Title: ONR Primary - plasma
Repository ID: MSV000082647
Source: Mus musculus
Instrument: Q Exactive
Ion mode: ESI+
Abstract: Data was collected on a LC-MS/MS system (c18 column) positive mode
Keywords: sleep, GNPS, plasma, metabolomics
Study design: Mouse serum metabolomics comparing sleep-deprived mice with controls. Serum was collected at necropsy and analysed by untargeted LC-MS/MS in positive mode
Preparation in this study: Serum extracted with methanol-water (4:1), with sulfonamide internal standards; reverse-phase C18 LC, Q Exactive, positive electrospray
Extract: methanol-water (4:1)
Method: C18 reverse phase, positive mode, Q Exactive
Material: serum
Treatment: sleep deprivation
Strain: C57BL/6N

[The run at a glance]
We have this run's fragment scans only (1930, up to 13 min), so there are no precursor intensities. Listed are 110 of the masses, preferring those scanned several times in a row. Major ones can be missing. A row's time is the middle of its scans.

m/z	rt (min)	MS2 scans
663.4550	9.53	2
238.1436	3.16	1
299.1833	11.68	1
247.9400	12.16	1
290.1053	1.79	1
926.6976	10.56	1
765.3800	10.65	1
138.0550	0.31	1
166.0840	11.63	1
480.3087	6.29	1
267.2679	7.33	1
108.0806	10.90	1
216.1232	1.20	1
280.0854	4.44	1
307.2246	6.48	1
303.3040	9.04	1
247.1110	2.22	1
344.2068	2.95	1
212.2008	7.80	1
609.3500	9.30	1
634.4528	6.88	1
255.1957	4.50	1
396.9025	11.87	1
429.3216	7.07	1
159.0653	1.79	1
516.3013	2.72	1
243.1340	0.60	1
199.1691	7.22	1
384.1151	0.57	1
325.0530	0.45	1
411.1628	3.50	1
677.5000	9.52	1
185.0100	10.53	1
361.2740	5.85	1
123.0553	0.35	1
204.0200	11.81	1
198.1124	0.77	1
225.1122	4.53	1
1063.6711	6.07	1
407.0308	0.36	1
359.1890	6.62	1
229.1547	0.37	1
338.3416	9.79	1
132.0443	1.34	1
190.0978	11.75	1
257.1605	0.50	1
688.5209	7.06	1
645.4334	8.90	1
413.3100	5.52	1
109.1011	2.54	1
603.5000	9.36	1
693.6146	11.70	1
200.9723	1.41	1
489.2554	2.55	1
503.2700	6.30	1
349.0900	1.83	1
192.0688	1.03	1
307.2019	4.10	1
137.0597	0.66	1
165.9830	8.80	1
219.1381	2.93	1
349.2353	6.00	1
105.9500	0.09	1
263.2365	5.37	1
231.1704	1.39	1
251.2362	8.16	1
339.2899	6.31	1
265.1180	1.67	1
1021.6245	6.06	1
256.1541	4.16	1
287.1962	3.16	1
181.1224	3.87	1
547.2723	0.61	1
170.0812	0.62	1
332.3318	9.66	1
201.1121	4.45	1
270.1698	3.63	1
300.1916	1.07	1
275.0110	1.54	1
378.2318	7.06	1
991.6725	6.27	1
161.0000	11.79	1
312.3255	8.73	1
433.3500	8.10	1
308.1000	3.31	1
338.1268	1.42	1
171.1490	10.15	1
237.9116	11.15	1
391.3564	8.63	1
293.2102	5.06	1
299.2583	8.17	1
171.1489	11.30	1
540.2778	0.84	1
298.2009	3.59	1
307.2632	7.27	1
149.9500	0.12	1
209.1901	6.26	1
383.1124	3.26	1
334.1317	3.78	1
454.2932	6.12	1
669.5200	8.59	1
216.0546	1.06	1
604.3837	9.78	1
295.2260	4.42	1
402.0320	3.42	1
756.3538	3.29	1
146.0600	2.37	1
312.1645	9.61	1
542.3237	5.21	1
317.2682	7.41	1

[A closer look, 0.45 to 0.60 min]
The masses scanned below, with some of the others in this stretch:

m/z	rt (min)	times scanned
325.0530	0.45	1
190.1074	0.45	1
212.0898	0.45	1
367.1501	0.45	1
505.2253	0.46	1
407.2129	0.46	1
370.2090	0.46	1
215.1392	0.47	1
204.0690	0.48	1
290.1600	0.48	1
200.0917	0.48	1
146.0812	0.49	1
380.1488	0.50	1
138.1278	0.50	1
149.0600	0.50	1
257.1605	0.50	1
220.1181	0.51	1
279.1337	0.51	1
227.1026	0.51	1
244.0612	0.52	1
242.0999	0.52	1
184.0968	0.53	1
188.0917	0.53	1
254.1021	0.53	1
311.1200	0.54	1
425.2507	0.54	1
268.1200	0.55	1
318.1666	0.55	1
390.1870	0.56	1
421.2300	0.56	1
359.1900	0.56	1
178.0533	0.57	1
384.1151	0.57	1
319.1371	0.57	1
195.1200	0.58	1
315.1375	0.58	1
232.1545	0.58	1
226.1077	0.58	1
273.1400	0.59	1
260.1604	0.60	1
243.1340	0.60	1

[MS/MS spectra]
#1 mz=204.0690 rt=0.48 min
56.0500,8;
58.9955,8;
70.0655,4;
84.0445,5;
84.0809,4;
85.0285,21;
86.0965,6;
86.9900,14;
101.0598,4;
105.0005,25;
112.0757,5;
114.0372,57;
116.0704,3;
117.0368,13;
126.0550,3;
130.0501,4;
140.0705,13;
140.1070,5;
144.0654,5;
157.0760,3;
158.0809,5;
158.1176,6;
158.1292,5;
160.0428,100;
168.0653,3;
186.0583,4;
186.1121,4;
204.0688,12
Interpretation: Ion formula probably C8H14NO3S+.
Annotated peaks: 204.0688 precursor; 186.0583 C8H12NO2S+ (loss of H2O); 160.0428 C6H10NO2S+ (loss of C2H4O); 158.0809 C7H12NO3+ (loss of CH2S); 144.0654 C6H10NO3+ (loss of C2H4S); 140.1070 C8H14NO+ (loss of O2S); 140.0705 C7H10NO2+ (loss of CH4OS); 130.0501 C5H8NO3+ (loss of C3H6S); 117.0368 C5H9OS+ (loss of C3H5NO2); 114.0372 C5H8NS+ (loss of C3H6O3); 112.0757 C6H10NO+ (loss of C2H4O2S); 105.0005 C3H5O2S+ (loss of C5H9NO); 101.0598 C5H9O2+ (loss of C3H5NOS); 86.9900 C3H3OS+ (loss of C5H11NO2); 86.0965 C5H12N+ (loss of C3H2O3S); 85.0285 C4H5O2+ (loss of C4H9NOS); 84.0809 C5H10N+ (loss of C3H4O3S); 84.0445 C4H6NO+ (loss of C4H8O2S); 58.9955 C2H3S+ (loss of C6H11NO3); 56.0500 C3H6N+ (loss of C5H8O3S)

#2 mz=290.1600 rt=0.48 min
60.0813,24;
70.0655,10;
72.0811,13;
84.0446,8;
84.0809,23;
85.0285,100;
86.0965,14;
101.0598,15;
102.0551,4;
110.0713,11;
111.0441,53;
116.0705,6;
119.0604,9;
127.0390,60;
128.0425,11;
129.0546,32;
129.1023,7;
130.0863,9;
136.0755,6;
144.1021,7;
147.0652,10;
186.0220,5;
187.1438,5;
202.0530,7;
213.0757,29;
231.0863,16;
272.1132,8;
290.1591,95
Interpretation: [M+H]+ of CAR 6:1;O2, C13H23NO6 (rule-based lipid annotation).
Annotated peaks: 290.1591 precursor; 231.0863 C10H15O6+ (loss of C3H9N); 213.0757 C10H13O5+; 147.0652 C6H11O4+ (loss of C7H13NO2); 144.1021 C7H14NO2+ (loss of C6H10O4); 136.0755 C8H10NO+; 130.0863 C6H12NO2+ (loss of C7H12O4); 129.0546 C6H9O3+ (loss of C7H15NO3); 127.0390 C6H7O3+ (loss of C7H17NO3); 116.0705 C5H10NO2+ (loss of C8H14O4); 111.0441 C6H7O2+ (loss of C7H17NO4); 102.0551 C4H8NO2+ (loss of C9H16O4); 101.0598 C5H9O2+ (loss of C8H15NO4); 86.0965 C5H12N+; 85.0285 C4H5O2+; 84.0809 C5H10N+; 84.0446 C4H6NO+; 72.0811 C4H10N+; 70.0655 C4H8N+; 60.0813 C3H10N+

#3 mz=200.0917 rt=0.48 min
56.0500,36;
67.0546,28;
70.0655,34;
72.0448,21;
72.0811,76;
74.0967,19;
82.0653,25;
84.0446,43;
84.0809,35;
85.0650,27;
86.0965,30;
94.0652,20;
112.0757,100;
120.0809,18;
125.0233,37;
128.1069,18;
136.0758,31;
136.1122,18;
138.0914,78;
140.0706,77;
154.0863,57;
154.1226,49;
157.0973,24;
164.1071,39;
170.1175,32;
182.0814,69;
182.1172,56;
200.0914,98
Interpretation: The ion is C9H14NO4+.
Annotated peaks: 200.0914 precursor; 182.0814 C9H12NO3+ (loss of H2O); 154.0863 C8H12NO2+ (loss of CH2O2); 140.0706 C7H10NO2+ (loss of C2H4O2); 138.0914 C8H12NO+ (loss of CH2O3); 136.0758 C8H10NO+ (loss of CH2O2 + H2O); 128.1069 C7H14NO+ (loss of C2O3); 125.0233 C6H5O3+ (loss of C3H9NO); 120.0809 C8H10N+ (loss of CH4O4); 112.0757 C6H10NO+ (loss of C3H4O3); 94.0652 C6H8N+ (loss of C3H6O4); 86.0965 C5H12N+ (loss of C4H2O4); 85.0650 C5H9O+ (loss of C4H5NO3); 84.0809 C5H10N+ (loss of C4H4O4); 84.0446 C4H6NO+ (loss of C5H8O3); 82.0653 C5H8N+ (loss of C4H6O4); 72.0811 C4H10N+ (loss of C5H4O4); 72.0448 C3H6NO+ (loss of C6H8O3); 70.0655 C4H8N+ (loss of C5H6O4); 67.0546 C5H7+ (loss of C4H7NO4); 56.0500 C3H6N+ (loss of C6H8O4)

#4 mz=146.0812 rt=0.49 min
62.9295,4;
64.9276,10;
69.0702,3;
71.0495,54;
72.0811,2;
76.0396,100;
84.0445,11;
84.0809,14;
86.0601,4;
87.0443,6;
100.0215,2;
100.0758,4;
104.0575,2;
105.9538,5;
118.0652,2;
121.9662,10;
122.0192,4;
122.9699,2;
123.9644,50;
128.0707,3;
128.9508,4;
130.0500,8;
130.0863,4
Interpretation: C6H12NO3+; most likely C6H11NO3 as [M+H]+. No structure assigned.
Candidates for C6H11NO3 [M+H]+, with the chance of each: N-butyrylglycine, CCCC(=O)NCC(=O)O, p=8%; N-Isobutyrylglycine, CC(C)C(=O)NCC(=O)O, p=4%; other, p=88%
Annotated peaks: 130.0500 C5H8NO3+ (loss of CH4); 100.0758 C5H10NO+ (loss of CH2O2); 87.0443 C4H7O2+ (loss of C2H5NO); 86.0601 C4H8NO+ (loss of C2H4O2); 84.0809 C5H10N+ (loss of CH2O3); 84.0445 C4H6NO+ (loss of C2H6O2); 76.0396 C2H6NO2+ (loss of C4H6O); 71.0495 C4H7O+ (loss of C2H5NO2)

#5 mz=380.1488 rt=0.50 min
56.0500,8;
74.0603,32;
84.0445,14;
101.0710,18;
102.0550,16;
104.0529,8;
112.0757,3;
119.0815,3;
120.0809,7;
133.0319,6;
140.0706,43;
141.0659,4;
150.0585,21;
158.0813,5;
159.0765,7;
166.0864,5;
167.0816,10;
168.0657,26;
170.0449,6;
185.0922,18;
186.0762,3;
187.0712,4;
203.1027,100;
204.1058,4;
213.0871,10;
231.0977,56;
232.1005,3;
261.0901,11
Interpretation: C14H26N3O7S+; most likely C14H25N3O7S as [M+H]+. No structure assigned.
Candidates for C14H25N3O7S [M+H]+, with the chance of each: Thr-Glu-Met, CSCCC(NC(=O)C(CCC(=O)O)NC(=O)C(N)C(C)O)C(=O)O, p=45%; other, p=55%
Annotated peaks: 261.0901 C10H17N2O4S+ (loss of C4H9NO3); 231.0977 C9H15N2O5+ (loss of C5H11NO2S); 213.0871 C9H13N2O4+ (loss of C5H13NO3S); 203.1027 C8H15N2O4+ (loss of C6H11NO3S); 185.0922 C8H13N2O3+ (loss of C6H13NO4S); 170.0449 C7H8NO4+; 168.0657 C8H10NO3+; 167.0816 C8H11N2O2+; 166.0864 C9H12NO2+; 159.0765 C6H11N2O3+; 158.0813 C7H12NO3+; 150.0585 C5H12NO2S+; 141.0659 C6H9N2O2+; 140.0706 C7H10NO2+; 133.0319 C5H9O2S+; 120.0809 C8H10N+; 104.0529 C4H10NS+; 102.0550 C4H8NO2+; 101.0710 C4H9N2O+; 84.0445 C4H6NO+; 74.0603 C3H8NO+; 56.0500 C3H6N+

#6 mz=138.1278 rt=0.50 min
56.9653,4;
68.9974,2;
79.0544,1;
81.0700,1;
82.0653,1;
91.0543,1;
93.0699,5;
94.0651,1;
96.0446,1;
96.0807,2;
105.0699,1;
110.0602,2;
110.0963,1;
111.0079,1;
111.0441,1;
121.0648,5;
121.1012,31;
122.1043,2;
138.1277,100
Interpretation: The ion is C9H16N+.
Annotated peaks: 138.1277 precursor; 121.1012 C9H13+ (loss of NH3); 96.0807 C6H10N+ (loss of C3H6); 94.0651 C6H8N+ (loss of C3H8); 93.0699 C7H9+ (loss of C2H7N); 82.0653 C5H8N+ (loss of C4H8); 81.0700 C6H9+ (loss of C3H7N)

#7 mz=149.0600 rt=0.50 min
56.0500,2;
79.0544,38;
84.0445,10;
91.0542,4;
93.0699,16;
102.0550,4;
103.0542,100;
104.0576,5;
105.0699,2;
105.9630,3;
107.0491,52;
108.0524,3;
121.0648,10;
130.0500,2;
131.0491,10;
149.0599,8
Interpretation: C9H9O2+; most likely C9H8O2 as [M+H]+. No structure assigned.
Annotated peaks: 149.0599 precursor; 131.0491 C9H7O+ (loss of H2O); 121.0648 C8H9O+ (loss of CO); 107.0491 C7H7O+ (loss of C2H2O); 103.0542 C8H7+ (loss of CH2O2); 93.0699 C7H9+ (loss of C2O2); 79.0544 C6H7+ (loss of C3H2O2)

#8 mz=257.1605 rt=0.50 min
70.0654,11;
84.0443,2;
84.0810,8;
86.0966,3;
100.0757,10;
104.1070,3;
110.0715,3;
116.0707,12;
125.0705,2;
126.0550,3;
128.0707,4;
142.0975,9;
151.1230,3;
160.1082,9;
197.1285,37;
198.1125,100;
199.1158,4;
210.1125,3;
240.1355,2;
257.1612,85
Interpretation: C11H21N4O3+; most likely C11H20N4O3 as [M+H]+. No structure assigned. Likely class: Carboxylic acids and derivatives.
Candidates for C11H20N4O3 [M+H]+, with the chance of each: N=C(N)NCCCCC(=O)N1CCCC1C(=O)O (in silico), p=20%; other, p=80%
Annotated peaks: 257.1612 precursor; 198.1125 C10H16NO3+ (loss of CH5N3); 197.1285 C10H17N2O2+ (loss of CH4N2O); 160.1082 C6H14N3O2+ (loss of C5H7NO); 142.0975 C6H12N3O+ (loss of C5H9NO2); 116.0707 C5H10NO2+ (loss of C6H11N3O); 100.0757 C5H10NO+ (loss of C6H11N3O2); 84.0810 C5H10N+ (loss of C6H11N3O3); 70.0654 C4H8N+ (loss of C7H13N3O3)

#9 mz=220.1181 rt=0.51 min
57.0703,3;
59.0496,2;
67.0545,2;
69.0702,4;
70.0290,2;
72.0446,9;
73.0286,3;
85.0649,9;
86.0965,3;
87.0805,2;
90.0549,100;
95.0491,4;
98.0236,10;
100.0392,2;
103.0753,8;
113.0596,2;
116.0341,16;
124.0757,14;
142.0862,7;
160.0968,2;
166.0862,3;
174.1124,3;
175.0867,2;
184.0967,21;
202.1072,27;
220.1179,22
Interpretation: C9H17NO5, seen as [M+H]+. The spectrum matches pantothenic acid, N(CCC(=O)O)C(=O)C(O)C(C)(C)CO (MSI level 2). No standard was run, so an isomer is possible.
Annotated peaks: 220.1179 precursor; 202.1072 C9H16NO4+ (loss of H2O); 184.0967 C9H14NO3+ (loss of 2 H2O); 174.1124 C8H16NO3+ (loss of CH2O2); 166.0862 C9H12NO2+ (loss of 3 H2O); 160.0968 C7H14NO3+ (loss of C2H4O2); 142.0862 C7H12NO2+ (loss of C2H6O3); 124.0757 C7H10NO+; 116.0341 C4H6NO3+ (loss of C5H12O2); 113.0596 C6H9O2+ (loss of C3H9NO3); 103.0753 C5H11O2+ (loss of C4H7NO3); 100.0392 C4H6NO2+ (loss of C5H12O3); 98.0236 C4H4NO2+; 95.0491 C6H7O+; 90.0549 C3H8NO2+ (loss of C6H10O3); 87.0805 C5H11O+ (loss of C4H7NO4); 86.0965 C5H12N+ (loss of C4H6O5); 85.0649 C5H9O+ (loss of C4H9NO4); 73.0286 C3H5O2+ (loss of C6H13NO3); 72.0446 C3H6NO+ (loss of C6H12O4); 70.0290 C3H4NO+ (loss of C6H14O4); 69.0702 C5H9+ (loss of C4H9NO5); 67.0545 C5H7+ (loss of C4H11NO5); 59.0496 C3H7O+ (loss of C6H11NO4); 57.0703 C4H9+ (loss of C5H9NO5)

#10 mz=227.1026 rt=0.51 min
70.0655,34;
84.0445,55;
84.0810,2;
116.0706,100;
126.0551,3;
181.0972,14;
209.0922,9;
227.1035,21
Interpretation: PyroGlu-Pro, C10H14N2O4, [M+H]+, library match (level 2). SMILES C(=O)(C1CCC(=O)N1)N1CCCC1C(=O)O.
Annotated peaks: 227.1035 precursor; 209.0922 C10H13N2O3+ (loss of H2O); 181.0972 C9H13N2O2+ (loss of CH2O2); 126.0551 C6H8NO2+ (loss of C4H7NO2); 116.0706 C5H10NO2+ (loss of C5H5NO2); 84.0810 C5H10N+ (loss of C5H5NO4); 84.0445 C4H6NO+ (loss of C6H9NO3); 70.0655 C4H8N+ pyrrolinium (proline/pyrrolidine immonium)

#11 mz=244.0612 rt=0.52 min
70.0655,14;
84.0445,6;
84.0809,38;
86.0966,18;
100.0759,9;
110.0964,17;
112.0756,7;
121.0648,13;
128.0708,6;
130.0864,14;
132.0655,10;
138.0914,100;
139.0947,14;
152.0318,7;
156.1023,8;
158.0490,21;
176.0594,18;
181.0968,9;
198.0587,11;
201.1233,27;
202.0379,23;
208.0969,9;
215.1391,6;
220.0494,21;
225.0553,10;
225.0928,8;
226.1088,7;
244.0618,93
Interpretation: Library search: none. No confident formula.

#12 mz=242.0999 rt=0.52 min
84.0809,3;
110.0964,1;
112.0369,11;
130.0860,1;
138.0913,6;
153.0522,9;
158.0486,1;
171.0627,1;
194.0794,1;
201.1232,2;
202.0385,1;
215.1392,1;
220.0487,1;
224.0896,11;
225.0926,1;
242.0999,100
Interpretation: Appears at about the same time as scan 9, and together they fit one molecule, C9H17NO5, as [M+H]+ there and [M+Na]+ here. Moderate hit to pantothenic acid, OC(=O)CCNC(=O)C(O)C(C)(C)CO; C9H17NO5 as [M+Na]+. The formula is firmer than the structure.
Annotated peaks: 242.0999 precursor; 224.0896 C9H15NNaO4+ (loss of H2O); 194.0794 C8H13NNaO3+ (loss of CH4O2); 171.0627 C6H12NaO4+ (loss of C3H5NO); 153.0522 C6H10NaO3+ (loss of C3H7NO2); 112.0369 C3H7NNaO2+ (loss of C6H10O3)

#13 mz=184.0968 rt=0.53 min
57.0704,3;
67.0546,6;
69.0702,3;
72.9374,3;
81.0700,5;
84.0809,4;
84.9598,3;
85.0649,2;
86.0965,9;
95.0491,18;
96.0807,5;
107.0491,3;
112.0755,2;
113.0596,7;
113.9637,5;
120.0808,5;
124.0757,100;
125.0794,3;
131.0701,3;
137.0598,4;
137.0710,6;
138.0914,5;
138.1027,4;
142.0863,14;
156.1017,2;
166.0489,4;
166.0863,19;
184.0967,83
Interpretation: Elutes with scan 9, and the two masses fit one molecule, C9H17NO5, as [M+H]+ there and [M+H-2H2O]+ here. That would make the ion C9H14NO3+.
Annotated peaks: 184.0967 precursor; 166.0863 C9H12NO2+ (loss of H2O); 142.0863 C7H12NO2+ (loss of C2H2O); 138.0914 C8H12NO+ (loss of CH2O2); 137.0598 C8H9O2+ (loss of CH5NO); 124.0757 C7H10NO+ (loss of C2H4O2); 120.0808 C8H10N+ (loss of CH2O2 + H2O); 113.0596 C6H9O2+ (loss of C3H5NO); 96.0807 C6H10N+ (loss of C3H4O3); 95.0491 C6H7O+ (loss of C3H7NO2); 86.0965 C5H12N+ (loss of C4H2O3); 84.0809 C5H10N+ (loss of C4H4O3); 81.0700 C6H9+ (loss of C3H5NO3); 67.0546 C5H7+ (loss of C4H7NO3)

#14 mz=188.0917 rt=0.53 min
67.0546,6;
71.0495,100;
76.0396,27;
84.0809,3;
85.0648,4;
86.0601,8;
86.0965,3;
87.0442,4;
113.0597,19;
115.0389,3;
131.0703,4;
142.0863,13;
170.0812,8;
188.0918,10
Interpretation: The ion is C8H14NO4+. Likely class: Carboxylic acids and derivatives.
Candidates for C8H13NO4 [M+H]+, with the chance of each: CCCC(=O)CC(=O)NCC(=O)O (in silico), p=8%; 2-[[2-(oxolan-2-yl)acetyl]amino]acetic acid, O=C(O)CNC(=O)CC1CCCO1, p=7%; other, p=85%
Annotated peaks: 188.0918 precursor; 170.0812 C8H12NO3+ (loss of H2O); 142.0863 C7H12NO2+ (loss of CH2O2); 131.0703 C6H11O3+ (loss of C2H3NO); 113.0597 C6H9O2+ (loss of C2H5NO2); 87.0442 C4H7O2+ (loss of C4H7NO2); 86.0601 C4H8NO+ (loss of C4H6O3); 85.0648 C5H9O+ (loss of C3H5NO3); 76.0396 C2H6NO2+ (loss of C6H8O2); 71.0495 C4H7O+ (loss of C4H7NO3); 67.0546 C5H7+ (loss of C3H7NO4)

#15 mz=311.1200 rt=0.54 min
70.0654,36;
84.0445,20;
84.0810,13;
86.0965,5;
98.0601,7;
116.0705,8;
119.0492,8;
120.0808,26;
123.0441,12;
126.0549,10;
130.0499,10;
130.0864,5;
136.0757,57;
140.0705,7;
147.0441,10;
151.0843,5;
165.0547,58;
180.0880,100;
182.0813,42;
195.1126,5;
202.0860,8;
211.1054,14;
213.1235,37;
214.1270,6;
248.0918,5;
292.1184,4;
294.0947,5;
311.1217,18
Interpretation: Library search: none. No confident formula. Fragments with one fitting formula: 136.0757 C8H10NO+, 130.0864 C6H12NO2+, 130.0499 C5H8NO3+, 126.0549 C6H8NO2+, 123.0441 C7H7O2+, 120.0808 C8H10N+, 116.0705 C5H10NO2+, 98.0601 C5H8NO+, 84.0810 C5H10N+, 84.0445 C4H6NO+, 70.0654 C4H8N+. Often a marker: 136.0757 (tyrosine immonium), 120.0808 (phenylalanine immonium), 84.0445 (glutamate or glutamine fragment); isomers are possible.

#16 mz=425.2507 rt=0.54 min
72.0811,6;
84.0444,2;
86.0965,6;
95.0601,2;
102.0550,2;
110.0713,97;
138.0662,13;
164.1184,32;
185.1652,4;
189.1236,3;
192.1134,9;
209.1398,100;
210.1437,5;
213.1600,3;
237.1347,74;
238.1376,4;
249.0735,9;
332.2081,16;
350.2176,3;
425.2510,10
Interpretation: C19H33N6O5+; most likely C19H32N6O5 as [M+H]+. No structure assigned. Likely class: Polypeptides.
Candidates for C19H32N6O5 [M+H]+, with the chance of each: CC(C)CC(NC(=O)C(NC(=O)C(N)Cc1cnc[nH]1)C(C)C)C(=O)NCC(=O)O (in silico), p=14%; CCC(C)C(NC(=O)C(NC(=O)C(N)Cc1cnc[nH]1)C(C)C)C(=O)NCC(=O)O (in silico), p=5%; other, p=81%
Annotated peaks: 425.2510 precursor; 332.2081 C17H26N5O2+ (loss of C2H7NO3); 237.1347 C11H17N4O2+ (loss of C8H16N2O3); 209.1398 C10H17N4O+; 192.1134 C10H14N3O+; 164.1184 C9H14N3+; 138.0662 C6H8N3O+; 110.0713 C5H8N3+; 86.0965 C5H12N+; 72.0811 C4H10N+

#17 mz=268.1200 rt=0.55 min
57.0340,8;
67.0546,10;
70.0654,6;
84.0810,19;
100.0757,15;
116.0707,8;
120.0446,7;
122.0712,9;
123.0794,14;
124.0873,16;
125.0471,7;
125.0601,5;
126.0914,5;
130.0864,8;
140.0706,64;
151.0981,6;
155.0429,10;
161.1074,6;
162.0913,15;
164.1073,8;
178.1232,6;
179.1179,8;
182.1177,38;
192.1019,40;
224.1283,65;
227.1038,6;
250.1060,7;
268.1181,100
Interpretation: Ion formula probably C13H18NO5+.
Annotated peaks: 268.1181 precursor; 224.1283 C12H18NO3+ (loss of CO2); 192.1019 C11H14NO2+ (loss of C2H4O3); 182.1177 C10H16NO2+ (loss of C3H2O3); 178.1232 C11H16NO+ (loss of C2H2O4); 164.1073 C10H14NO+ (loss of C3H4O4); 162.0913 C10H12NO+ (loss of C3H6O4); 140.0706 C7H10NO2+ (loss of C6H8O3); 130.0864 C6H12NO2+ (loss of C7H6O3); 125.0601 C7H9O2+ (loss of C6H9NO3); 125.0471 C6H7NO2+•; 120.0446 C7H6NO+ (loss of C6H12O4); 116.0707 C5H10NO2+ (loss of C8H8O3); 100.0757 C5H10NO+ (loss of C8H8O4); 84.0810 C5H10N+ (loss of C8H8O5); 70.0654 C4H8N+ (loss of C9H10O5); 67.0546 C5H7+; 57.0340 C3H5O+

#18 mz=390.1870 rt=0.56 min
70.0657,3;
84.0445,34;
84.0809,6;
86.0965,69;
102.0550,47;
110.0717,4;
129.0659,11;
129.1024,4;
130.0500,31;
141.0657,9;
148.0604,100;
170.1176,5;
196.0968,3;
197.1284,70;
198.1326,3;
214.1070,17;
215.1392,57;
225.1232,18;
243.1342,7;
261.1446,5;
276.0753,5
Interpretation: Tentatively Glu-Leu-Glu, CC(C)CC(NC(=O)C(N)CCC(=O)O)C(=O)NC(CCC(=O)O)C(=O)O or a related isomer (C16H27N3O8, [M+H]+). Likely class: Polypeptides.
Annotated peaks: 261.1446 C11H21N2O5+ (loss of C5H7NO3); 243.1342 C11H19N2O4+ (loss of C5H9NO4); 225.1232 C11H17N2O3+ (loss of C5H11NO5); 215.1392 C10H19N2O3+ (loss of C6H9NO5); 214.1070 C10H16NO4+ (loss of C6H12N2O4); 197.1284 C10H17N2O2+ (loss of C6H11NO6); 170.1176 C9H16NO2+; 148.0604 C5H10NO4+; 141.0657 C6H9N2O2+; 130.0500 C5H8NO3+; 129.1024 C6H13N2O+; 129.0659 C5H9N2O2+; 102.0550 C4H8NO2+; 86.0965 C5H12N+; 84.0809 C5H10N+; 84.0445 C4H6NO+

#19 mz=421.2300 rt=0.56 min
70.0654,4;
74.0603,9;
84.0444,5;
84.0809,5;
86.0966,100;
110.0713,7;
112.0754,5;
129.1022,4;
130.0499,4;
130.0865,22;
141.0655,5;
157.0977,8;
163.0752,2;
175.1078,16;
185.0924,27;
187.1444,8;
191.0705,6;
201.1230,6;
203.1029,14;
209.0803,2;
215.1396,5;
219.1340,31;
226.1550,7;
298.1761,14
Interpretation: C17H33N4O8+; most likely C17H32N4O8 as [M+H]+. No structure assigned. Likely class: Polypeptides.
Candidates for C17H32N4O8 [M+H]+, with the chance of each: CC(C)CC(NC(=O)C(NC(=O)C(N)C(C)O)C(C)O)C(=O)NC(CO)C(=O)O (in silico), p=9%; CCC(C)C(NC(=O)C(NC(=O)C(N)C(C)O)C(C)O)C(=O)NC(CO)C(=O)O (in silico), p=4%; other, p=87%
Annotated peaks: 298.1761 C14H24N3O4+ (loss of C3H9NO4); 226.1550 C11H20N3O2+ (loss of C6H13NO6); 219.1340 C9H19N2O4+; 215.1396 C10H19N2O3+; 203.1029 C8H15N2O4+; 201.1230 C9H17N2O3+; 191.0705 C11H11O3+; 187.1444 C9H19N2O2+; 185.0924 C8H13N2O3+; 175.1078 C7H15N2O3+; 157.0977 C7H13N2O2+; 141.0655 C6H9N2O2+; 130.0865 C6H12NO2+; 112.0754 C6H10NO+; 110.0713 C5H8N3+; 86.0966 C5H12N+; 84.0809 C5H10N+; 84.0444 C4H6NO+; 74.0603 C3H8NO+

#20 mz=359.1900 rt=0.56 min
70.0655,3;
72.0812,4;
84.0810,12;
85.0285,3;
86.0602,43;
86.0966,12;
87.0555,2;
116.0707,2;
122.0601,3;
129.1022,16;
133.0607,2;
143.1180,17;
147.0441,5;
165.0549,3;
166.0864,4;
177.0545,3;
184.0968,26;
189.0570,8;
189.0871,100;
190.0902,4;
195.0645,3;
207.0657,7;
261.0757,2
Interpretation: C15H27N4O6+; most likely C15H26N4O6 as [M+H]+. No structure assigned. Likely class: Carboxylic acids and derivatives.
Candidates for C15H26N4O6 [M+H]+, with the chance of each: CC(C)CC(NC(=O)CN)C(=O)N1CC(O)CC1C(=O)NCC(=O)O (in silico), p=10%; CCC(C)C(NC(=O)CN)C(=O)N1CC(O)CC1C(=O)NCC(=O)O (in silico), p=4%; other, p=86%
Annotated peaks: 189.0871 C7H13N2O4+ (loss of C8H14N2O2); 184.0968 C9H14NO3+ (loss of C6H13N3O3); 166.0864 C9H12NO2+ (loss of C6H15N3O4); 147.0441 C9H7O2+; 143.1180 C7H15N2O+; 129.1022 C6H13N2O+; 86.0966 C5H12N+; 86.0602 C4H8NO+; 84.0810 C5H10N+

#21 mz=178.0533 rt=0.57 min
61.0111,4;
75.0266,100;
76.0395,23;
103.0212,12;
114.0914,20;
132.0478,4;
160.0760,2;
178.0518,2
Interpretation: C6H12NO3S+; most likely C6H11NO3S as [M+H]+. No structure assigned. Likely class: Carboxylic acids and derivatives.
Candidates for C6H11NO3S [M+H]+, with the chance of each: 2-(3-methylsulfanylpropanoylamino)acetic acid, CSCCC(=O)NCC(=O)O (in silico), p=20%; other, p=80%
Annotated peaks: 178.0518 precursor; 132.0478 C5H10NOS+ (loss of CH2O2); 114.0914 C6H12NO+ (loss of O2S); 103.0212 C4H7OS+ (loss of C2H5NO2); 76.0395 C2H6NO2+ (loss of C4H6OS); 75.0266 C3H7S+ (loss of C3H5NO3)

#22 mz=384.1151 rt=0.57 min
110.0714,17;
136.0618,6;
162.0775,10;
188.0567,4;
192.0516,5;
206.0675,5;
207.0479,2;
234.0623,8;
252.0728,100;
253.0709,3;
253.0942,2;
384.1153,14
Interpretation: [M+H]+ of S-N6-succinyladenosine (C14H17N5O8); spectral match. OC(=O)C(CC(=O)O)Nc1ncnc2c1ncn2C1OC(CO)C(O)C1O.
Annotated peaks: 384.1153 precursor; 252.0728 C9H10N5O4+ (loss of C5H8O4); 234.0623 C9H8N5O3+ (loss of C5H10O5); 206.0675 C8H8N5O2+ (loss of C6H10O6); 192.0516 C7H6N5O2+ (loss of C7H12O6); 188.0567 C8H6N5O+ (loss of C6H12O7); 162.0775 C7H8N5+; 136.0618 C5H6N5+ protonated adenine

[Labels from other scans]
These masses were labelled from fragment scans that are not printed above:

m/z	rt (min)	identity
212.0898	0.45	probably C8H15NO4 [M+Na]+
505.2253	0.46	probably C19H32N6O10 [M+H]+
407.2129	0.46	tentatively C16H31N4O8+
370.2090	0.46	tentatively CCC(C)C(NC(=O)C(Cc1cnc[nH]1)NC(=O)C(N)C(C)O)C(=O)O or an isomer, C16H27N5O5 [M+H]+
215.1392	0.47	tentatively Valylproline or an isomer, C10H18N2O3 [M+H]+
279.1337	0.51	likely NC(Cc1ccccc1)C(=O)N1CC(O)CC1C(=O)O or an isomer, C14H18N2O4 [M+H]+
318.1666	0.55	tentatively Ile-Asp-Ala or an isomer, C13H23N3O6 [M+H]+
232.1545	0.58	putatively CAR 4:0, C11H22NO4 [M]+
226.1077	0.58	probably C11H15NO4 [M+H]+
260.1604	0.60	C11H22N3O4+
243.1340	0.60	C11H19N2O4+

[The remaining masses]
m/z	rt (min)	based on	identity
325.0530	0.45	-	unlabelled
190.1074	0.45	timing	probably [M+H]+ of the molecule that gives 212.0898 (C8H15NO4)
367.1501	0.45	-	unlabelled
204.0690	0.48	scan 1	tentatively C8H14NO3S+
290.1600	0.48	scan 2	CAR 6:1;O2, C13H23NO6 [M+H]+
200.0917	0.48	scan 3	C9H14NO4+
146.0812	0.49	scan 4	probably C6H11NO3 [M+H]+
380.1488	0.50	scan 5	probably C14H25N3O7S [M+H]+
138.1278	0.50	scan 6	C9H16N+
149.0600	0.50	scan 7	probably C9H8O2 [M+H]+
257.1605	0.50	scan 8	probably C11H20N4O3 [M+H]+
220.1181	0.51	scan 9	putatively pantothenic acid, C9H17NO5 [M+H]+
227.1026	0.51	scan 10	putatively PyroGlu-Pro, C10H14N2O4 [M+H]+
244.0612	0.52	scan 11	unlabelled
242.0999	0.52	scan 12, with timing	probably [M+Na]+ of the molecule that gives 220.1181 (putatively pantothenic acid)
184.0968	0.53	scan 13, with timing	probably [M+H-2H2O]+ of the molecule that gives 220.1181 (putatively pantothenic acid)
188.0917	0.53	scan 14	C8H14NO4+
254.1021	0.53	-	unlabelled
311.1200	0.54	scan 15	unlabelled
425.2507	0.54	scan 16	probably C19H32N6O5 [M+H]+
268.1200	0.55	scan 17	tentatively C13H18NO5+
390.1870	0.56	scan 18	tentatively Glu-Leu-Glu or an isomer, C16H27N3O8 [M+H]+
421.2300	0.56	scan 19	probably C17H32N4O8 [M+H]+
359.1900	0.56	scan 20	probably C15H26N4O6 [M+H]+
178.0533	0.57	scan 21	probably C6H11NO3S [M+H]+
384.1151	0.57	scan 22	putatively S-N6-succinyladenosine, C14H17N5O8 [M+H]+
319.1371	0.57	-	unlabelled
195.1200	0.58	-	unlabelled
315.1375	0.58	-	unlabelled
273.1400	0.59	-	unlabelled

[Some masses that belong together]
- At 0.45 min, 2 masses probably come from one molecule, C8H15NO4: 212.0898 [M+Na]+ and 190.1074 [M+H]+.
- At 0.51 min, 3 masses probably come from one molecule, putatively pantothenic acid (C9H17NO5): 220.1181 [M+H]+, 242.0999 [M+Na]+ and 184.0968 [M+H-2H2O]+.